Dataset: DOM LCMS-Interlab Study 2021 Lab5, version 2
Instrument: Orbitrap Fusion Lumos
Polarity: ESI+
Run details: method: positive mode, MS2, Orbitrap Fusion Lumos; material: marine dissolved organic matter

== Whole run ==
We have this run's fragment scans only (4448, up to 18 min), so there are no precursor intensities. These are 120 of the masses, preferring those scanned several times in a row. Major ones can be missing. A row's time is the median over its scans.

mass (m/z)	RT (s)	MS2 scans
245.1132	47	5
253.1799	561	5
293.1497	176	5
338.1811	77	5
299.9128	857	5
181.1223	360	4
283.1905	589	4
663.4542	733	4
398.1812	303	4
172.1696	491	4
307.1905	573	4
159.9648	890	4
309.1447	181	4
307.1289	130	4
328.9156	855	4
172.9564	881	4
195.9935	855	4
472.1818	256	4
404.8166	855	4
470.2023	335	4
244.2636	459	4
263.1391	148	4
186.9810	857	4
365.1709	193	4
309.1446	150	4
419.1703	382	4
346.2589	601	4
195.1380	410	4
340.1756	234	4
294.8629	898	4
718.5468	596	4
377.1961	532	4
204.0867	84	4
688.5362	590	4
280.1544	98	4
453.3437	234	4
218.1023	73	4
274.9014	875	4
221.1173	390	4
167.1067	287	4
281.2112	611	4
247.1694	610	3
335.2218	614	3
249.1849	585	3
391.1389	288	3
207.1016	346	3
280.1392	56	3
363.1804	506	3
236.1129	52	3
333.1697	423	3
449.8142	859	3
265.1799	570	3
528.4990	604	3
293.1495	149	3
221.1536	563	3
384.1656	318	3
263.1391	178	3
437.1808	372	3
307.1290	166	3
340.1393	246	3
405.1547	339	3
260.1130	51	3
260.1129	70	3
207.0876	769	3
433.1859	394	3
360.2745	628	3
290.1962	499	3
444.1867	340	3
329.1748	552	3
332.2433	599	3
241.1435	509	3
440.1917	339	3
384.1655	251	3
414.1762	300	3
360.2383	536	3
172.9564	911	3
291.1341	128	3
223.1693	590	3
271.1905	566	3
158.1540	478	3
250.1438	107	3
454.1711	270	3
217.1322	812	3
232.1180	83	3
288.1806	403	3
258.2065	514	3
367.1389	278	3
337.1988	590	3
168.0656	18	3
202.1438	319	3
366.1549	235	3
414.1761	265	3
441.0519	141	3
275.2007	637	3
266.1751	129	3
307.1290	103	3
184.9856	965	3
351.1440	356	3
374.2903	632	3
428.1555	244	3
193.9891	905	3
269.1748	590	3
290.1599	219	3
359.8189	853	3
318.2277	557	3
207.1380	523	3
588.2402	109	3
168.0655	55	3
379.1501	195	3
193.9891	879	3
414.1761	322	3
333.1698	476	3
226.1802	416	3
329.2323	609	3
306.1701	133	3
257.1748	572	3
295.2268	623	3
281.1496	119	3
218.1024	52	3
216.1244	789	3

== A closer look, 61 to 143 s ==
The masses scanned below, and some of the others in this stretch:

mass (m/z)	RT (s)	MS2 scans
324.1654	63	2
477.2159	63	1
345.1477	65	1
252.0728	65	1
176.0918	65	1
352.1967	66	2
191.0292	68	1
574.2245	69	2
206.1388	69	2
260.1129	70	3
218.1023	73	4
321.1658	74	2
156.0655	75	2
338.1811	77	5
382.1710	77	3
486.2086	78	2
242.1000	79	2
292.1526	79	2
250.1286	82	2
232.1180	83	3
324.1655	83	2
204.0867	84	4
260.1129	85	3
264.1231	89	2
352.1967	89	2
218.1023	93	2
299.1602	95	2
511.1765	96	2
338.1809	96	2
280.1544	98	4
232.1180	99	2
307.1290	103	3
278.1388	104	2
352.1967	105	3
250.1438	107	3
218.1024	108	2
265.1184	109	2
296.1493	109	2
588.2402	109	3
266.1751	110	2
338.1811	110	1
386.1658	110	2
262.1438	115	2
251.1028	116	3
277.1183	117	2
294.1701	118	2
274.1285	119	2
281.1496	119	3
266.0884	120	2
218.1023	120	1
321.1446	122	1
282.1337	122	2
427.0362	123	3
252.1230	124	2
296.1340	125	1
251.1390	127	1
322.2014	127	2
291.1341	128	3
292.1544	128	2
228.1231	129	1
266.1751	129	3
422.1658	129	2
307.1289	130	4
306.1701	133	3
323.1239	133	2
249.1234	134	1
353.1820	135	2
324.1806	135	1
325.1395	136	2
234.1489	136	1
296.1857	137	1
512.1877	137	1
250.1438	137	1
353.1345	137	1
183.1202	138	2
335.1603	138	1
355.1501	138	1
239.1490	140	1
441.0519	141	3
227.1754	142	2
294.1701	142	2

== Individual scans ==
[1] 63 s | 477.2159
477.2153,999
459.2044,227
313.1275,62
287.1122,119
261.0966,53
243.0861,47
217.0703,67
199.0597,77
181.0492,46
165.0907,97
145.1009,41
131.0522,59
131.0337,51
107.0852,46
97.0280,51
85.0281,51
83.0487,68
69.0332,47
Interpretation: Neutral losses: H2O to 459.2044. By mass alone: 165.0907 C10H13O2+, 131.0337 C5H7O4+, 97.0280 C5H5O2+, 85.0281 C4H5O2+, 83.0487 C5H7O+. Formula candidates: C22H37O9S+ 0.26. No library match.

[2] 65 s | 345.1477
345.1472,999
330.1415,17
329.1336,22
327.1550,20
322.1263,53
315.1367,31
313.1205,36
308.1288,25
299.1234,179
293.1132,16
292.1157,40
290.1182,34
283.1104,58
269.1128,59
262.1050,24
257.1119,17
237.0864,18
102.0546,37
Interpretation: Neutral losses: CH2O to 315.1367, CH4O to 313.1205. By mass alone: 102.0546 C4H8NO2+. No formula scored well. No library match.

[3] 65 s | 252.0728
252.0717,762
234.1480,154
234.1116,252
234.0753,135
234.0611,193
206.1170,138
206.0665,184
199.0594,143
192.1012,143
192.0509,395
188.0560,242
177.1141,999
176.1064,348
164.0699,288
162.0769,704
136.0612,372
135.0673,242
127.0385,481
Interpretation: Neutral losses: H2O to 234.0611, CH2O2 to 206.0665, C2H4O2 to 192.0509, CH2O2 + H2O to 188.0560. Assigned product ions: 234.0611 C9H8N5O3+, 192.0509 C7H6N5O2+, 188.0560 C8H6N5O+, 162.0769 C7H8N5+, 136.0612 C5H6N5+, 127.0385 C6H7O3+. Ion C9H10N5O4+, likely [M+H]+ of C9H9N5O4; structure open. (p = 0.99). Likely class: Carboxylic acids and derivatives.
Chance of each structure for C9H9N5O4 [M+H]+:
0.16 2-(9H-purin-6-ylamino)butanedioic acid, O=C(O)CC(Nc1ncnc2[nH]cnc12)C(=O)O
0.84 other

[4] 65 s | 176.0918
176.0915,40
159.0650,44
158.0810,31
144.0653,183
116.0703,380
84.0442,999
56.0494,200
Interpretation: Neutral losses: CH4O to 144.0653, C2H4O2 to 116.0703. Assigned ions: 116.0703 C5H10NO2+, 84.0442 C4H6NO+, 56.0494 C3H6N+. [M+H]+ of C7H13NO4; best candidate, uncertain: dimethyl 2-aminopentanedioate, COC(=O)CCC(N)C(=O)OC. (p = 0.70). Likely class: Carboxylic acids and derivatives.
Chance of each structure for C7H13NO4 [M+H]+:
0.70 dimethyl 2-aminopentanedioate, COC(=O)CCC(N)C(=O)OC
0.30 other

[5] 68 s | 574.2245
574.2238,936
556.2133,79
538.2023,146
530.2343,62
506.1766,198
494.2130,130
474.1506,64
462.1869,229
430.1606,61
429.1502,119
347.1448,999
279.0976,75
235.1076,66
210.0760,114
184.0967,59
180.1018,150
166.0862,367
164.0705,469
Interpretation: Neutral losses: 2 H2O to 538.2023. By mass alone: 166.0862 C9H12NO2+. Formula candidates: C24H36N3O13+ 0.43. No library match.

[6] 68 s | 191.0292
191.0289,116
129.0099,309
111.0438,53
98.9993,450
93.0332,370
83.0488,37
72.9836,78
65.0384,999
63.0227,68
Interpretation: By mass alone: 93.0332 C6H5O+. Formula candidates: C7H12O2PS+ 0.15; C8H12ClOS+ 0.08. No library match.

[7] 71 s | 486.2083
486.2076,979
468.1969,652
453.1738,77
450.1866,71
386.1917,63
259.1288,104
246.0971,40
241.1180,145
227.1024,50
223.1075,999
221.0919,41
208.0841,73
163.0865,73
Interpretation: Neutral losses: H2O to 468.1969. Assigned product ions: 468.1969 C21H30N3O9+, 223.1075 C11H15N2O3+. Best ion formula, uncertain: C21H32N3O10+. (p = 0.59)

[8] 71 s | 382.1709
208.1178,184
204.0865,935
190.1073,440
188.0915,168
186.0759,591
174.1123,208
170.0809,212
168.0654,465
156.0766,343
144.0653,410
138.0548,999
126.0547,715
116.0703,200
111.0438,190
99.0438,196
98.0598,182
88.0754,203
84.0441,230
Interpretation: Peaks explained: 204.0865 C8H14NO5+, 186.0759 C8H12NO4+, 138.0548 C7H8NO2+, 126.0547 C6H8NO2+. [M+H]+ of C15H27NO10; a weak lead is alpha-Fucp-(1->3)-GlcpNAcOMe, COC1OC(CO)C(O)C(OC2OC(C)C(O)C(O)C2O)C1NC(C)=O or something close to it. (p = 0.50) Likely class: Organooxygen compounds.

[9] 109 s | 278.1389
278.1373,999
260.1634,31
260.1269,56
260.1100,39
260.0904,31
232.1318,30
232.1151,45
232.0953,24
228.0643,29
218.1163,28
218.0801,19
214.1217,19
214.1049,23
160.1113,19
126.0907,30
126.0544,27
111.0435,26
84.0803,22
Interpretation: Fragments: 260.1269 C15H18NO3+, 218.1163 C13H16NO2+, 126.0907 C7H12NO+. Ion formula C15H20NO4+; adduct and structure open. (p = 0.99)

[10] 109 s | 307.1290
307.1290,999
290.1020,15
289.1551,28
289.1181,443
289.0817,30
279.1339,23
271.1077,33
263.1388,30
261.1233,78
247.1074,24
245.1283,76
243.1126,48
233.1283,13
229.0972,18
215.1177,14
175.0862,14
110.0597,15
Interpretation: Fragments: 289.1181 C15H17N2O4+, 271.1077 C15H15N2O3+, 263.1388 C14H19N2O3+, 261.1233 C14H17N2O3+, 245.1283 C14H17N2O2+, 243.1126 C14H15N2O2+. Ion formula C15H19N2O5+; adduct and structure open. (p = 0.99)

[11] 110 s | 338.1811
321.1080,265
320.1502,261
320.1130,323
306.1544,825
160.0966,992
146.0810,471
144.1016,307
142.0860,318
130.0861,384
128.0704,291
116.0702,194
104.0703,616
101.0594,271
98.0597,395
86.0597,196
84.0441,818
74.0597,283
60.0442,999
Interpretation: Fragments: 160.0966 C7H14NO3+, 60.0442 C2H6NO+. Ion C14H28NO8+, likely [M+H]+ of C14H27NO8; structure open. (p = 0.95) Likely class: Organooxygen compounds.

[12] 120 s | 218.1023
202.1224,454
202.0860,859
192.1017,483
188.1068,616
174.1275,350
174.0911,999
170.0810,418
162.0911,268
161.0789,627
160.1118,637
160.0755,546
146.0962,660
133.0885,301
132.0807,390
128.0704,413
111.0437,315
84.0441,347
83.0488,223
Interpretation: Ion formula C9H16NO5+; adduct and structure open. This scan alone may not settle the call. Some main peaks are unassigned, so the spectrum may be mixed.

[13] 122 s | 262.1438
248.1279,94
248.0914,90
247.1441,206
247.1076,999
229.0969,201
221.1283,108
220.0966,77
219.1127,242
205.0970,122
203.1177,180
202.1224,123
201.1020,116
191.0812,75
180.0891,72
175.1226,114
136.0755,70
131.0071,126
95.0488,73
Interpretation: Neutral losses: C2H4O2 to 202.1224. Ion formula C15H20NO3+; adduct and structure open. This scan alone may not settle the call. Some main peaks are unassigned, so the spectrum may be mixed.

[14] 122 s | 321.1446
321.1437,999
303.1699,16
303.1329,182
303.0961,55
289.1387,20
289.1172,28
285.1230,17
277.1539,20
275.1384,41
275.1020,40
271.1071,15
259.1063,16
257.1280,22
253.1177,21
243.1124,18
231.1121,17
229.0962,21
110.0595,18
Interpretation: Neutral losses: H2O to 303.1329, CH4O to 289.1172, CH2O2 to 275.1384, C2H6O to 275.1020. Fragment formulas: 303.1329 C16H19N2O4+, 275.1384 C15H19N2O3+, 275.1020 C14H15N2O4+. Best ion formula, uncertain: C16H21N2O5+. (p = 0.87)

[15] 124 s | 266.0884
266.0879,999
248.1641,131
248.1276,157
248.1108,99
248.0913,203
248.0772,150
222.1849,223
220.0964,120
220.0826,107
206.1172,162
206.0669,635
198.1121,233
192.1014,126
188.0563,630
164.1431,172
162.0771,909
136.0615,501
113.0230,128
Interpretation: Neutral losses: H2O to 248.0772, CH2O2 to 220.0826, C2H4O2 to 206.0669. Assigned product ions: 206.0669 C8H8N5O2+, 188.0563 C8H6N5O+, 162.0771 C7H8N5+. Ion C10H12N5O4+, likely [M+H]+ of C10H11N5O4; structure open. (p = 0.88) Likely class: Carboxylic acids and derivatives.

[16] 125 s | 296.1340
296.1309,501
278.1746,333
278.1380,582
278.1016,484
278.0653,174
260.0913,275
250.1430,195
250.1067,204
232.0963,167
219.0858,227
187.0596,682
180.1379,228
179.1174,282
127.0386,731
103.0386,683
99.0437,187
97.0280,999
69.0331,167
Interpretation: Fragment formulas: 219.0858 C9H15O6+, 187.0596 C8H11O5+, 127.0386 C6H7O3+, 103.0386 C4H7O3+, 99.0437 C5H7O2+, 97.0280 C5H5O2+. Best ion formula, uncertain: C11H22NO8+. (p = 0.57).
Chance of each structure for C11H18O8 [M+NH4]+:
0.09 COC1OC(CO)C(O)C(OC(C)=O)C1OC(C)=O
0.07 COC1C(O)C(CO)OC(OC(C)=O)C1OC(C)=O
0.84 other

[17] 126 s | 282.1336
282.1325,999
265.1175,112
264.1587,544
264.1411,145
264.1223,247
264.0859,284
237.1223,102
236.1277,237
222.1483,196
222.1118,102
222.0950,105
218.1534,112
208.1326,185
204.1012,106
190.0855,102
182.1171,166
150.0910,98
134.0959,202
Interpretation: Neutral losses: H2O to 264.1223, CH2O2 to 236.1277, C2H4O2 to 222.1118, C2H2O3 to 208.1326. Ion C14H20NO5+, likely [M+H]+ of C14H19NO5; structure open. (p = 0.84)

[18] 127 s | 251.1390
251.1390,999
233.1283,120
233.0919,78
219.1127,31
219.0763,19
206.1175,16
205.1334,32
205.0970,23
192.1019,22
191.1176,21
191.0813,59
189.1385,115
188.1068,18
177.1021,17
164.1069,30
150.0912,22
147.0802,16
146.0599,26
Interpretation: Neutral losses: H2O to 233.1283, CH4O to 219.1127, CH2O2 to 205.1334, C2H6O to 205.0970. Fragments: 233.1283 C13H17N2O2+, 219.1127 C12H15N2O2+, 205.1334 C12H17N2O+, 191.0813 C10H11N2O2+, 189.1385 C12H17N2+, 164.1069 C10H14NO+. Ion C13H19N2O3+, likely [M+H]+ of C13H18N2O3; structure open. (p = 0.83).
Chance of each structure for C13H18N2O3 [M+H]+:
0.42 Cladosin C (major tautomer), CC(C)=C1NC(=O)C(C(=N)C=CCC(C)O)=C1O
0.04 CC1=CC2(C)OC3C(C(=O)N(C)C3O)C2N=C1C
0.04 CC1CC(=C2NC3CCCCC3NC2=O)C(=O)O1
0.50 other

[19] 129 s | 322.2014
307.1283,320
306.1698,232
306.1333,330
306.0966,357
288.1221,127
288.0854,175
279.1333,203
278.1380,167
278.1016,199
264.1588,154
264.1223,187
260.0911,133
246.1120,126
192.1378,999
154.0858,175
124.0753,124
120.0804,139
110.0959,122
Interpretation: Assigned ions: 306.1698 C17H24NO4+, 264.1223 C14H18NO4+, 192.1378 C12H18NO+, 154.0858 C8H12NO2+. Best ion formula, uncertain: C18H28NO4+. (p = 0.89)

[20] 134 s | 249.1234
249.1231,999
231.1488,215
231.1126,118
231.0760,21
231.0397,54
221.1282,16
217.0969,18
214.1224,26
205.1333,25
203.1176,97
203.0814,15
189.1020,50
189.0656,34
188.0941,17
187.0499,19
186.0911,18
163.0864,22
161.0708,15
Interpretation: Neutral losses: H2O to 231.1126, CO2 to 205.1333, CH2O2 to 203.1176, C2H4O2 to 189.1020. Ion formula C13H17N2O3+; adduct and structure open. (p = 0.92)

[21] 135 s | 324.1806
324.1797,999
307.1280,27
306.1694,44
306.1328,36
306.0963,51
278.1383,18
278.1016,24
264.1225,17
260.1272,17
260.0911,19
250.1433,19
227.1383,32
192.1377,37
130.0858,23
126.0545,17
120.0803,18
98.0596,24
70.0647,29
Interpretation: Neutral losses: H2O to 306.1694, C2H6O to 278.1383, C5H8O4 to 192.1377. Peaks explained: 306.1694 C17H24NO4+, 250.1433 C14H20NO3+, 192.1377 C12H18NO+, 130.0858 C6H12NO2+, 98.0596 C5H8NO+, 70.0647 C4H8N+. Best ion formula, uncertain: C17H26NO5+. (p = 0.63)

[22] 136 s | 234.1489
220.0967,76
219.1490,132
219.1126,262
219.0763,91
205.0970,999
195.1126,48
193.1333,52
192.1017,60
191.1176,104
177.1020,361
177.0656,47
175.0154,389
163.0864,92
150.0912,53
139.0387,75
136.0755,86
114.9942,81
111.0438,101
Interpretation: Best ion formula, uncertain: C14H20NO2+. This spectrum alone may not be enough to confirm it. Some main peaks are unassigned, so the spectrum may be mixed.

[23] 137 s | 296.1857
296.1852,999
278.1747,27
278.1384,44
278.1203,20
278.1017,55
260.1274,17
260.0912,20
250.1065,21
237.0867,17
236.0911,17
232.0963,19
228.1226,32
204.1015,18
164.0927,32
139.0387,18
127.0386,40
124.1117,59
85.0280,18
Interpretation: Neutral losses: H2O to 278.1747, C5H8 to 228.1226. Best ion formula, uncertain: C16H26NO4+. Another ion of the same compound would help confirm this.

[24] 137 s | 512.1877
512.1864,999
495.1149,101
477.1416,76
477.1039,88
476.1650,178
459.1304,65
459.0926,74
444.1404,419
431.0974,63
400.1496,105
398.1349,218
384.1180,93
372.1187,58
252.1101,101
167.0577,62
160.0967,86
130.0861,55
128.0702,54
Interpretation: Neutral losses: 2 H2O to 476.1650. By mass alone: 160.0967 C7H14NO3+, 130.0861 C6H12NO2+, 128.0702 C6H10NO2+. No formula scored well. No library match.

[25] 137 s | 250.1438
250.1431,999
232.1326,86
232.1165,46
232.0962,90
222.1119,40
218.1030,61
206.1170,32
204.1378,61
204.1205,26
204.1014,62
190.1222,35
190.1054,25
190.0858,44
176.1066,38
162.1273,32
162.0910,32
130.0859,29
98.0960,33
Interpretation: Neutral losses: H2O to 232.1326, C2H4 to 222.1119, CH2O2 to 204.1378, C2H6O to 204.1014. Ion formula C14H20NO3+; adduct and structure open. (p = 0.98)

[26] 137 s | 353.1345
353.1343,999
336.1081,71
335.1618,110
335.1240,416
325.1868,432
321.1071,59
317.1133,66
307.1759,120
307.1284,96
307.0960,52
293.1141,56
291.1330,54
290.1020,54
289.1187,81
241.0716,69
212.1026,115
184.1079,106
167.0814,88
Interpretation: Neutral losses: NH3 to 336.1081, H2O to 335.1240, CH2O2 to 307.1284, CH2O2 + H2O to 289.1187. Best ion formula, uncertain: C16H21N2O7+. This scan alone may not settle the call. (p = 0.82)

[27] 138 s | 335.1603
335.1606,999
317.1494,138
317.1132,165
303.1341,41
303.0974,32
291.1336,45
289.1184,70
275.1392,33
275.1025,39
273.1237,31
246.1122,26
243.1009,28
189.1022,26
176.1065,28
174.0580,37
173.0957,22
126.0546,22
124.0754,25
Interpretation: Neutral losses: H2O to 317.1494, CH4O to 303.1341, C2H6O to 289.1184, C2H4O2 to 275.1392. Ion formula C17H23N2O5+; adduct and structure open. This scan alone may not settle the call. (p = 0.90)

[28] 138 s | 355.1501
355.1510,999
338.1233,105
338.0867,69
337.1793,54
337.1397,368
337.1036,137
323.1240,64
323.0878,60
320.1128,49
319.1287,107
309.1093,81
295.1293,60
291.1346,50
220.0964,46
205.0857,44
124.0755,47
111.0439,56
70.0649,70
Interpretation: Neutral losses: NH3 to 338.1233, H2O to 337.1397, CH4O to 323.1240, 2 H2O to 319.1287. Fragments: 337.1397 C16H21N2O6+, 319.1287 C16H19N2O5+. Best ion formula, uncertain: C16H23N2O7+. (p = 0.75)

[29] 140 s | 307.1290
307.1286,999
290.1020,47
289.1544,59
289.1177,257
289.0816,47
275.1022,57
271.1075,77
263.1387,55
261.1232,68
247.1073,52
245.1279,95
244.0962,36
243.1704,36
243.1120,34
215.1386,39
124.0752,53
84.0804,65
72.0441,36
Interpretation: Peaks explained: 289.1177 C15H17N2O4+, 271.1075 C15H15N2O3+, 261.1232 C14H17N2O3+, 245.1279 C14H17N2O2+. Ion formula C15H19N2O5+; adduct and structure open. (p = 0.99)

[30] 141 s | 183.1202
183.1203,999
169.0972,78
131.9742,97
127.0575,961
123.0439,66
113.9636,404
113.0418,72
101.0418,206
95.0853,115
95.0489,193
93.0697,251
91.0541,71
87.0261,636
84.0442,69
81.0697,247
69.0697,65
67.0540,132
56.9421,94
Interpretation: Neutral losses: C4H8 to 127.0575. Best ion formula, uncertain: C11H19S+. (p = 0.76)

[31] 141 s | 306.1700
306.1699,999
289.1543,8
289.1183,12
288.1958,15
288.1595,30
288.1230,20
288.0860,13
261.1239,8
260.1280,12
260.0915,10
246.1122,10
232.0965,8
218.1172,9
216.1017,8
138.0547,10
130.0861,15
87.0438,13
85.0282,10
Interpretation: Neutral losses: H2O to 288.1595, C2H6O to 260.1280. Fragments: 288.1595 C17H22NO3+, 260.1280 C15H18NO3+, 130.0861 C6H12NO2+, 87.0438 C4H7O2+. Best ion formula, uncertain: C17H24NO4+. (p = 0.85)

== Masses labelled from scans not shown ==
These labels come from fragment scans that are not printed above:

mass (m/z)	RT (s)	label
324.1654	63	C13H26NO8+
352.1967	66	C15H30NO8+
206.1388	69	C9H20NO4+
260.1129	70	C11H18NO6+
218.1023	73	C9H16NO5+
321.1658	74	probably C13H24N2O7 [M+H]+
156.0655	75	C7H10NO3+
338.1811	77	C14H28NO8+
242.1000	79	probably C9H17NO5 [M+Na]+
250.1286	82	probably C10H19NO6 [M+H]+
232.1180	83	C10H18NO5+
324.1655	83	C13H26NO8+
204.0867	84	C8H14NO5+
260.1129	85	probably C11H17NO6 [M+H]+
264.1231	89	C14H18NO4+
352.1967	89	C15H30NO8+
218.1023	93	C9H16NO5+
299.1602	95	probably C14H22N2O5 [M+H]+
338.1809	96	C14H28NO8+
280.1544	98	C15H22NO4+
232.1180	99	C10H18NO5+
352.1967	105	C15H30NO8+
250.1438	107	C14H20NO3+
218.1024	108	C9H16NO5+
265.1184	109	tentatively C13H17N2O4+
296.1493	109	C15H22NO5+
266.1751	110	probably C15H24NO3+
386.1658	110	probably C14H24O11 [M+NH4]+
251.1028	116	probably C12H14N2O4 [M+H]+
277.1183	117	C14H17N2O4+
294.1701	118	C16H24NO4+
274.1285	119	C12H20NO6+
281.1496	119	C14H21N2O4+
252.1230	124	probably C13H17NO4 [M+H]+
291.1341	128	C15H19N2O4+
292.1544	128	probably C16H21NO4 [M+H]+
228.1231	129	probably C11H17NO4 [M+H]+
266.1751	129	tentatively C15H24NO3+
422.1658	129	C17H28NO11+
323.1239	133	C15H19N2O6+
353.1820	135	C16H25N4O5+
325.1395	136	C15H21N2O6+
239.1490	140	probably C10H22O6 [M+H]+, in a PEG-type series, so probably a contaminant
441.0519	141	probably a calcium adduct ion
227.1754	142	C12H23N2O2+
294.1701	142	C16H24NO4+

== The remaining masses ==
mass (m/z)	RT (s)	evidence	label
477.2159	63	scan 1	no label
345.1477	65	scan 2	no label
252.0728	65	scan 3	probably C9H9N5O4 [M+H]+
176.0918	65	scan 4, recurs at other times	tentatively dimethyl 2-aminopentanedioate, C7H13NO4 [M+H]+ (perhaps background, or a peak's tail)
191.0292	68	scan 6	no label
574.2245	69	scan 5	no label
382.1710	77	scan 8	tentatively alpha-Fucp-(1->3)-GlcpNAcOMe or an isomer, C15H27NO10 [M+H]+
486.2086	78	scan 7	tentatively C21H32N3O10+
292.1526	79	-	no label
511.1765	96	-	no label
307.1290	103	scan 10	C15H19N2O5+
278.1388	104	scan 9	C15H20NO4+
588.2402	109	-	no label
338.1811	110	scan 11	probably C14H27NO8 [M+H]+
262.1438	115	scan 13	probably C15H20NO3+ (the spectrum may be mixed)
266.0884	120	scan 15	probably C10H11N5O4 [M+H]+
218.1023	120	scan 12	probably C9H16NO5+ (the spectrum may be mixed)
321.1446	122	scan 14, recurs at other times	tentatively C16H21N2O5+ (perhaps background, or a peak's tail)
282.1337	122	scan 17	probably C14H19NO5 [M+H]+
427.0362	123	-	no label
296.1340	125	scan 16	tentatively C11H22NO8+
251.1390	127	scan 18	probably C13H18N2O3 [M+H]+
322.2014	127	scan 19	tentatively C18H28NO4+
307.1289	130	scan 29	C15H19N2O5+
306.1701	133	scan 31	tentatively C17H24NO4+
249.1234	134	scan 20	C13H17N2O3+
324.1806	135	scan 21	tentatively C17H26NO5+
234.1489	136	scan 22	tentatively C14H20NO2+ (the spectrum may be mixed)
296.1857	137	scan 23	tentatively C16H26NO4+
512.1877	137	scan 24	no label
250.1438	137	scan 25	C14H20NO3+
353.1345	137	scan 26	tentatively C16H21N2O7+
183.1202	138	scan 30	tentatively C11H19S+
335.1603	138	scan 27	probably C17H23N2O5+
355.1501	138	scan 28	tentatively C16H23N2O7+